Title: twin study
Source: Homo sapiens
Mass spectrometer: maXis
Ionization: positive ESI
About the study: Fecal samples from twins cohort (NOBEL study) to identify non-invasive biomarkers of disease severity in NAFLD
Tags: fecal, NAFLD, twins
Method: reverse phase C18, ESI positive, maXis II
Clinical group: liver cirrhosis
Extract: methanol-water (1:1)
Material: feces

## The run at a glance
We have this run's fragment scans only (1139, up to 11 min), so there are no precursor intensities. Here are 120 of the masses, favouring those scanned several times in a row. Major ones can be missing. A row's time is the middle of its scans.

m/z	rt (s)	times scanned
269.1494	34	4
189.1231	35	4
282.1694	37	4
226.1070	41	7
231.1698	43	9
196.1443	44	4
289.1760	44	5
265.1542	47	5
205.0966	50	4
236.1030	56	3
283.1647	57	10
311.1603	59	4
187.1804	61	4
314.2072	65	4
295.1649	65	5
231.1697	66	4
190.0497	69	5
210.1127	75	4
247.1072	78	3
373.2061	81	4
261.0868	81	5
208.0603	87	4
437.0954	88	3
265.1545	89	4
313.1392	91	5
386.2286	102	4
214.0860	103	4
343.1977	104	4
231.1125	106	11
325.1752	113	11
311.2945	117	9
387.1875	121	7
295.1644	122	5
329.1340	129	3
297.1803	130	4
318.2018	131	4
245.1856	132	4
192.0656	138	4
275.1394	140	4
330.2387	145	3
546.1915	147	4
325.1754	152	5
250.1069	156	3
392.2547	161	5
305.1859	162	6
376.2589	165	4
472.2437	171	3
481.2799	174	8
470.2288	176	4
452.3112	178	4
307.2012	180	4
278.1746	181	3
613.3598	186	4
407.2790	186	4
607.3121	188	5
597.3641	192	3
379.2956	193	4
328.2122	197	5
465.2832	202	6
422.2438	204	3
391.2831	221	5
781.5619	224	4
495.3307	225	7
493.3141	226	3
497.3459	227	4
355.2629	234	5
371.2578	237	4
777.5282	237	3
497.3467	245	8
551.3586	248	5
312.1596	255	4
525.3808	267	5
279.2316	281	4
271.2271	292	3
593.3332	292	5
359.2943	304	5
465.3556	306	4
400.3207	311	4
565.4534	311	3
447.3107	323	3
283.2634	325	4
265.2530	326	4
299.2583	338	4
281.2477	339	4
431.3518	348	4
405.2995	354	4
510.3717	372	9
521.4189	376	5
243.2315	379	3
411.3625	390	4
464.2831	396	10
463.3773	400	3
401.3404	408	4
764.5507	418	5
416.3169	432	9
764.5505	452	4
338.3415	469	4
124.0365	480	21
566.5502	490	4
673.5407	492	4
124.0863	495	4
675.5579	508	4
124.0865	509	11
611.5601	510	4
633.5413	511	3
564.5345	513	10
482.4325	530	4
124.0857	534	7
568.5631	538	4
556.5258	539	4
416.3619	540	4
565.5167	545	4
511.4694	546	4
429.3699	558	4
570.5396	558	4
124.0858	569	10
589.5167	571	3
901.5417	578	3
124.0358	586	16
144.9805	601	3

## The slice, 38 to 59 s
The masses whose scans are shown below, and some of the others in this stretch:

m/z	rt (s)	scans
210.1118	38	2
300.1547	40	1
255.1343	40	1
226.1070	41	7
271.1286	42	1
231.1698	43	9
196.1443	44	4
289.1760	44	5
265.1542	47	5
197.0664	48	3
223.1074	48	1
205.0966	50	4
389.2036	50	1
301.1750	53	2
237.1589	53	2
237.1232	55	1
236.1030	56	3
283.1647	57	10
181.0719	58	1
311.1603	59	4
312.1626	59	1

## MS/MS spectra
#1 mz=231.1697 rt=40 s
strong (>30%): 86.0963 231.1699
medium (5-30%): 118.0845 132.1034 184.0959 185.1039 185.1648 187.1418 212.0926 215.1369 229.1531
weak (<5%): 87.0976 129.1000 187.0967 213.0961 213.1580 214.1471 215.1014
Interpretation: Likely ValylIsoleucine, CCC(C)C(NC(=O)C(N)C(C)C)C(=O)O or a close isomer (C11H22N2O3, [M+H]+). Class: Carboxylic acids and derivatives. A better scan would help confirm this.
Peak formulas, by exact mass: 231.1699 C11H23N2O3+ precursor; 185.1648 C10H21N2O+ (CH2O2 lost); 86.0963 C5H12N+

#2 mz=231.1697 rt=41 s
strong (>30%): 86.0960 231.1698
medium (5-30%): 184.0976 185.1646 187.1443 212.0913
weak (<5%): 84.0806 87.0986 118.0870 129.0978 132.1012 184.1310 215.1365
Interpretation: Likely ValylIsoleucine, CCC(C)C(NC(=O)C(N)C(C)C)C(=O)O or a close isomer (C11H22N2O3, [M+H]+). Class: Carboxylic acids and derivatives. A better scan would help confirm this.
Peak formulas, by exact mass: 231.1698 C11H23N2O3+ precursor; 187.1443 C9H19N2O2+ (C2H4O lost); 185.1646 C10H21N2O+ (CH2O2 lost); 86.0960 C5H12N+

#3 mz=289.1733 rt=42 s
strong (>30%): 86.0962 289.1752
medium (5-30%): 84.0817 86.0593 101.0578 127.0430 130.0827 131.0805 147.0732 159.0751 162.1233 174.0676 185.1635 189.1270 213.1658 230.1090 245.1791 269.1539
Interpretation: Small ions: 86.0962 C5H12N+, 86.0593 C4H8NO+. No confident formula. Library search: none.

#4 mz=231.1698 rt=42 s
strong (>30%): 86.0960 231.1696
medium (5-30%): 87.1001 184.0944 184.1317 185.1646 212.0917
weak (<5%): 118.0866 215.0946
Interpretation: Ion C11H23N2O3+, likely [M+H]+ of C11H22N2O3; structure open. Class: Carboxylic acids and derivatives. A better scan would help confirm this.
Chance of each structure for C11H22N2O3 [M+H]+: 6% Leucylvaline, CC(C)CC(N)C(=O)NC(C(=O)O)C(C)C; 4% H-Ile-Val-OH, CCC(C)C(N)C(=O)NC(C(=O)O)C(C)C; 90% other
Peak formulas, by exact mass: 231.1696 C11H23N2O3+ precursor; 185.1646 C10H21N2O+ (CH2O2 lost); 86.0960 C5H12N+

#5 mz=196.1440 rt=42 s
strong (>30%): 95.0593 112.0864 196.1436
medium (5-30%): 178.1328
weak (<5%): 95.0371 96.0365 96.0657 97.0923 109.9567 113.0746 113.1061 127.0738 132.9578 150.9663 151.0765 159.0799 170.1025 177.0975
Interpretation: Ion C10H18N3O+, likely [M+H]+ of C10H17N3O; structure open. A better scan would help confirm this.
Peak formulas, by exact mass: 196.1436 C10H18N3O+ precursor; 178.1328 C10H16N3+ (H2O lost); 113.1061 C6H13N2+ (C4H5NO lost); 112.0864 C5H10N3+ (C5H8O lost); 95.0593 C5H7N2+

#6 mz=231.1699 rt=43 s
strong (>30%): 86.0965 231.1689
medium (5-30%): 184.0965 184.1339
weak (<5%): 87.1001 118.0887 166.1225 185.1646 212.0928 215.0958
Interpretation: Ion C11H23N2O3+, likely [M+H]+ of C11H22N2O3; structure open. Class: Carboxylic acids and derivatives. A better scan would help confirm this.
Peak formulas, by exact mass: 231.1689 C11H23N2O3+ precursor; 185.1646 C10H21N2O+ (CH2O2 lost); 86.0965 C5H12N+

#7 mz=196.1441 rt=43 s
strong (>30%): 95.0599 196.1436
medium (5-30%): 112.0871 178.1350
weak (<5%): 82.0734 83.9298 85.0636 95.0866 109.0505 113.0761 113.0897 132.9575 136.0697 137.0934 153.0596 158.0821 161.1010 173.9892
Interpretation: Ion C10H18N3O+, likely [M+H]+ of C10H17N3O; structure open. A better scan would help confirm this.
Peak formulas, by exact mass: 196.1436 C10H18N3O+ precursor; 112.0871 C5H10N3+ (C5H8O lost); 95.0599 C5H7N2+

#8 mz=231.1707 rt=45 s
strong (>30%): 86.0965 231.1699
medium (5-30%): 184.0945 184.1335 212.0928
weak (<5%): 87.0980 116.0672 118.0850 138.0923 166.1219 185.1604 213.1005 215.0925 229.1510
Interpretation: Ion C11H23N2O3+, likely [M+H]+ of C11H22N2O3; structure open. Class: Carboxylic acids and derivatives. A better scan would help confirm this.
Chance of each structure for C11H22N2O3 [M+H]+: 6% Leucylvaline, CC(C)CC(N)C(=O)NC(C(=O)O)C(C)C; 4% H-Ile-Val-OH, CCC(C)C(N)C(=O)NC(C(=O)O)C(C)C; 90% other
Peak formulas, by exact mass: 231.1699 C11H23N2O3+ precursor; 184.1335 C10H18NO2+ (CH5NO lost); 166.1219 C10H16NO+; 86.0965 C5H12N+

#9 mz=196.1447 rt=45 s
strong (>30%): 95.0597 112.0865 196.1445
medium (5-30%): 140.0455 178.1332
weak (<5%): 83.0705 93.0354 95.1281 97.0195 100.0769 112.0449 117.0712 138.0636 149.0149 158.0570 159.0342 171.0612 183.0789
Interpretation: Ion C10H18N3O+, likely [M+H]+ of C10H17N3O; structure open.
Peak formulas, by exact mass: 196.1445 C10H18N3O+ precursor; 178.1332 C10H16N3+ (H2O lost); 112.0865 C5H10N3+ (C5H8O lost); 95.0597 C5H7N2+

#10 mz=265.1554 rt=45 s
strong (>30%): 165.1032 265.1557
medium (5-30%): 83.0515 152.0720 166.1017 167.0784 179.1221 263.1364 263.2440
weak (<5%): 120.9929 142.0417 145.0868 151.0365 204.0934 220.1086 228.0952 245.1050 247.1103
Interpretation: No confident formula. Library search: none.

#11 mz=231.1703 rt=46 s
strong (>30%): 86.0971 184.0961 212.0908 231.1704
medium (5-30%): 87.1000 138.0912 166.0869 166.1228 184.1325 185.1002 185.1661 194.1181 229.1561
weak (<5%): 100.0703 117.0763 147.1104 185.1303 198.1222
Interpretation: Ion C11H23N2O3+, likely [M+H]+ of C11H22N2O3; structure open. Class: Carboxylic acids and derivatives.
Peak formulas, by exact mass: 231.1704 C11H23N2O3+ precursor; 184.1325 C10H18NO2+ (CH5NO lost); 166.1228 C10H16NO+; 138.0912 C8H12NO+; 86.0971 C5H12N+

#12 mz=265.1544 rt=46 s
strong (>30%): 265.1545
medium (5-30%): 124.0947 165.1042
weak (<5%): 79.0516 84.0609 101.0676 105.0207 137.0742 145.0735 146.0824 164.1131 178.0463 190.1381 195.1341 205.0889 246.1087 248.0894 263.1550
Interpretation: Ion formula probably C14H21N2O3+. A better scan would help confirm this.

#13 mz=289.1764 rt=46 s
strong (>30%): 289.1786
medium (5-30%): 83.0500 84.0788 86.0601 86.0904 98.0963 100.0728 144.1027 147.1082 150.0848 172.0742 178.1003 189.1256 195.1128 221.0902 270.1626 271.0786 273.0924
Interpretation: Small ions: 98.0963 C6H12N+, 86.0601 C4H8NO+. No confident formula. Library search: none.

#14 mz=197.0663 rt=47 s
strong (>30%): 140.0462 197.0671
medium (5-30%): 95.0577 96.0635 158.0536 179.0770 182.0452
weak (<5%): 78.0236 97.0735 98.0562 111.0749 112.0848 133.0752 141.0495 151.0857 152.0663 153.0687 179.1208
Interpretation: Ion formula C7H9N4O3+; adduct and structure open.

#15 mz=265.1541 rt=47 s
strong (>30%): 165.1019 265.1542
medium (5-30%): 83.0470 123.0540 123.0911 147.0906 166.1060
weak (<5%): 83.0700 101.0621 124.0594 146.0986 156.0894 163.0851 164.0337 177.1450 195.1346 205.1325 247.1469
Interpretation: Ion formula C14H21N2O3+; adduct and structure open.
Peak formulas, by exact mass: 265.1542 C14H21N2O3+ precursor; 205.1325 C12H17N2O+ (C2H4O2 lost); 165.1019 C9H13N2O+; 164.0337 C8H6NO3+; 147.0906 C9H11N2+; 123.0911 C7H11N2+

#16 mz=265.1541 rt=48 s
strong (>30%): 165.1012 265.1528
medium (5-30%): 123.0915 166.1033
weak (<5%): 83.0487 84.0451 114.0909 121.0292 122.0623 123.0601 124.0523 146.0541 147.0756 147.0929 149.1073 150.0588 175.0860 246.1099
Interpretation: Ion formula probably C14H21N2O3+.
Peak formulas, by exact mass: 265.1528 C14H21N2O3+ precursor; 175.0860 C10H11N2O+ (C4H10O2 lost); 165.1012 C9H13N2O+; 149.1073 C9H13N2+; 147.0756 C5H11N2O3+; 123.0915 C7H11N2+; 114.0909 C6H12NO+; 84.0451 C4H6NO+; 83.0487 C5H7O+

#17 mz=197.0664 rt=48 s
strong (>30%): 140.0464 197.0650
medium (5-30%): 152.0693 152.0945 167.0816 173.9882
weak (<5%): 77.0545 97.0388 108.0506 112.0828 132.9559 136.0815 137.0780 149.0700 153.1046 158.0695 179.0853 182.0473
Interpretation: Ion C7H9N4O3+, likely [M+H]+ of C7H8N4O3; structure open.

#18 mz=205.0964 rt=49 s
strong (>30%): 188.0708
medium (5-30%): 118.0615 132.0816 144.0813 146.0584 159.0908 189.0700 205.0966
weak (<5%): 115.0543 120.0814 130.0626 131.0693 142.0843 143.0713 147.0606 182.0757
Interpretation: Likely Tryptophan, NC(Cc1c[nH]c2ccccc12)C(=O)O (C11H12N2O2, [M+H]+). Class: Indoles and derivatives. A better scan would help confirm this.
Chance of each structure for C11H12N2O2 [M+H]+: 81% Tryptophan, NC(Cc1c[nH]c2ccccc12)C(=O)O; 19% other
Peak formulas, by exact mass: 205.0966 C11H13N2O2+ precursor; 188.0708 C11H10NO2+ (NH3 lost); 159.0908 C10H11N2+ tryptophan immonium; 144.0813 C10H10N+ (CH3NO2 lost)

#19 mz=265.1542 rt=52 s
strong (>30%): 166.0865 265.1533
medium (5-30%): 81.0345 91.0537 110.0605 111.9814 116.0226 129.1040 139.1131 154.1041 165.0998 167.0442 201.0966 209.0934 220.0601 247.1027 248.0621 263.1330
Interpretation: Ion formula probably C14H21N2O3+.

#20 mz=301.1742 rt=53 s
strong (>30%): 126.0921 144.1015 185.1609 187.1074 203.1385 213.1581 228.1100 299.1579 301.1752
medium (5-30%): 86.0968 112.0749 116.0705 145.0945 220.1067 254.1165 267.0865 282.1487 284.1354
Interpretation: Small ions: 144.1015 C7H14NO2+, 116.0705 C5H10NO2+, 86.0968 C5H12N+. No confident formula. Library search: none.

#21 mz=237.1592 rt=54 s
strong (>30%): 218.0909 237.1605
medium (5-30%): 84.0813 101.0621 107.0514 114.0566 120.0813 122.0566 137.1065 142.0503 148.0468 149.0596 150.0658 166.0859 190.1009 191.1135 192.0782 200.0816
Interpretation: Ion formula probably C13H21N2O2+.

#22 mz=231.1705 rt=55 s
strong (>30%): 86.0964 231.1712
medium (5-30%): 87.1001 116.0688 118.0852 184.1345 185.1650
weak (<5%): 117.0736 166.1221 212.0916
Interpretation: Ion C11H23N2O3+, likely [M+H]+ of C11H22N2O3; structure open. Class: Carboxylic acids and derivatives. A better scan would help confirm this.
Peak formulas, by exact mass: 231.1712 C11H23N2O3+ precursor; 185.1650 C10H21N2O+ (CH2O2 lost); 118.0852 C5H12NO2+; 86.0964 C5H12N+

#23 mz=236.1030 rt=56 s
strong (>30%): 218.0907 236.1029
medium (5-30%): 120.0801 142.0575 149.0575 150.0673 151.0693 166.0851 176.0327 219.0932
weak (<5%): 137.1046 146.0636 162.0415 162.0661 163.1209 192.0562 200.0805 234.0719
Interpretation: Ion formula probably C11H14N3O3+. A better scan would help confirm this.

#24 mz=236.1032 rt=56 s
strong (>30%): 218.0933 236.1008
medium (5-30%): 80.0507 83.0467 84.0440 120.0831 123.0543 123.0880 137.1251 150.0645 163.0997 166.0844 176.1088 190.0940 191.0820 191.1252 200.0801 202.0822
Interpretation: Precursor loses H2O to 218.0933, CH3NO to 191.0820. Small ions: 84.0440 C4H6NO+. No confident formula. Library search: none.

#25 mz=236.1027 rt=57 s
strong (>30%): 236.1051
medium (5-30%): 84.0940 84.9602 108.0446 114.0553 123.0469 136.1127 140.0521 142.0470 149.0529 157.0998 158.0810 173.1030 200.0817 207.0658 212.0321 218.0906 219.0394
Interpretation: Precursor loses 2 H2O to 200.0817. Small ions: 173.1030 C6H13N4O2+, 114.0553 C5H8NO2+, 108.0446 C6H6NO+. No confident formula. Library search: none.

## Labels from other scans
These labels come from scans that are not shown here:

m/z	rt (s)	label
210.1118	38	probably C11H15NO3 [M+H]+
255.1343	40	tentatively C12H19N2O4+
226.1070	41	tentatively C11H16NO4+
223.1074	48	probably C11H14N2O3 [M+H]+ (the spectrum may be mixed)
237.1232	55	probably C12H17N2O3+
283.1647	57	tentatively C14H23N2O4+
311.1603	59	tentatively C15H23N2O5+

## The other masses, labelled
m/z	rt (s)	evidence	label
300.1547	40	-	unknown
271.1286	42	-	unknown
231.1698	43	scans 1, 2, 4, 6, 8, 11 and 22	likely ValylIsoleucine or an isomer, C11H22N2O3 [M+H]+
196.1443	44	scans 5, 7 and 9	probably C10H17N3O [M+H]+
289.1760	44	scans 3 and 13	unknown
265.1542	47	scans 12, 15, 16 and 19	tentatively C14H21N2O3+
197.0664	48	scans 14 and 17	probably C7H8N4O3 [M+H]+
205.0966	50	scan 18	likely Tryptophan, C11H12N2O2 [M+H]+
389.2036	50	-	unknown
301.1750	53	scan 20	unknown
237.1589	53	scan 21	tentatively C13H21N2O2+
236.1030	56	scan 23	tentatively C11H14N3O3+
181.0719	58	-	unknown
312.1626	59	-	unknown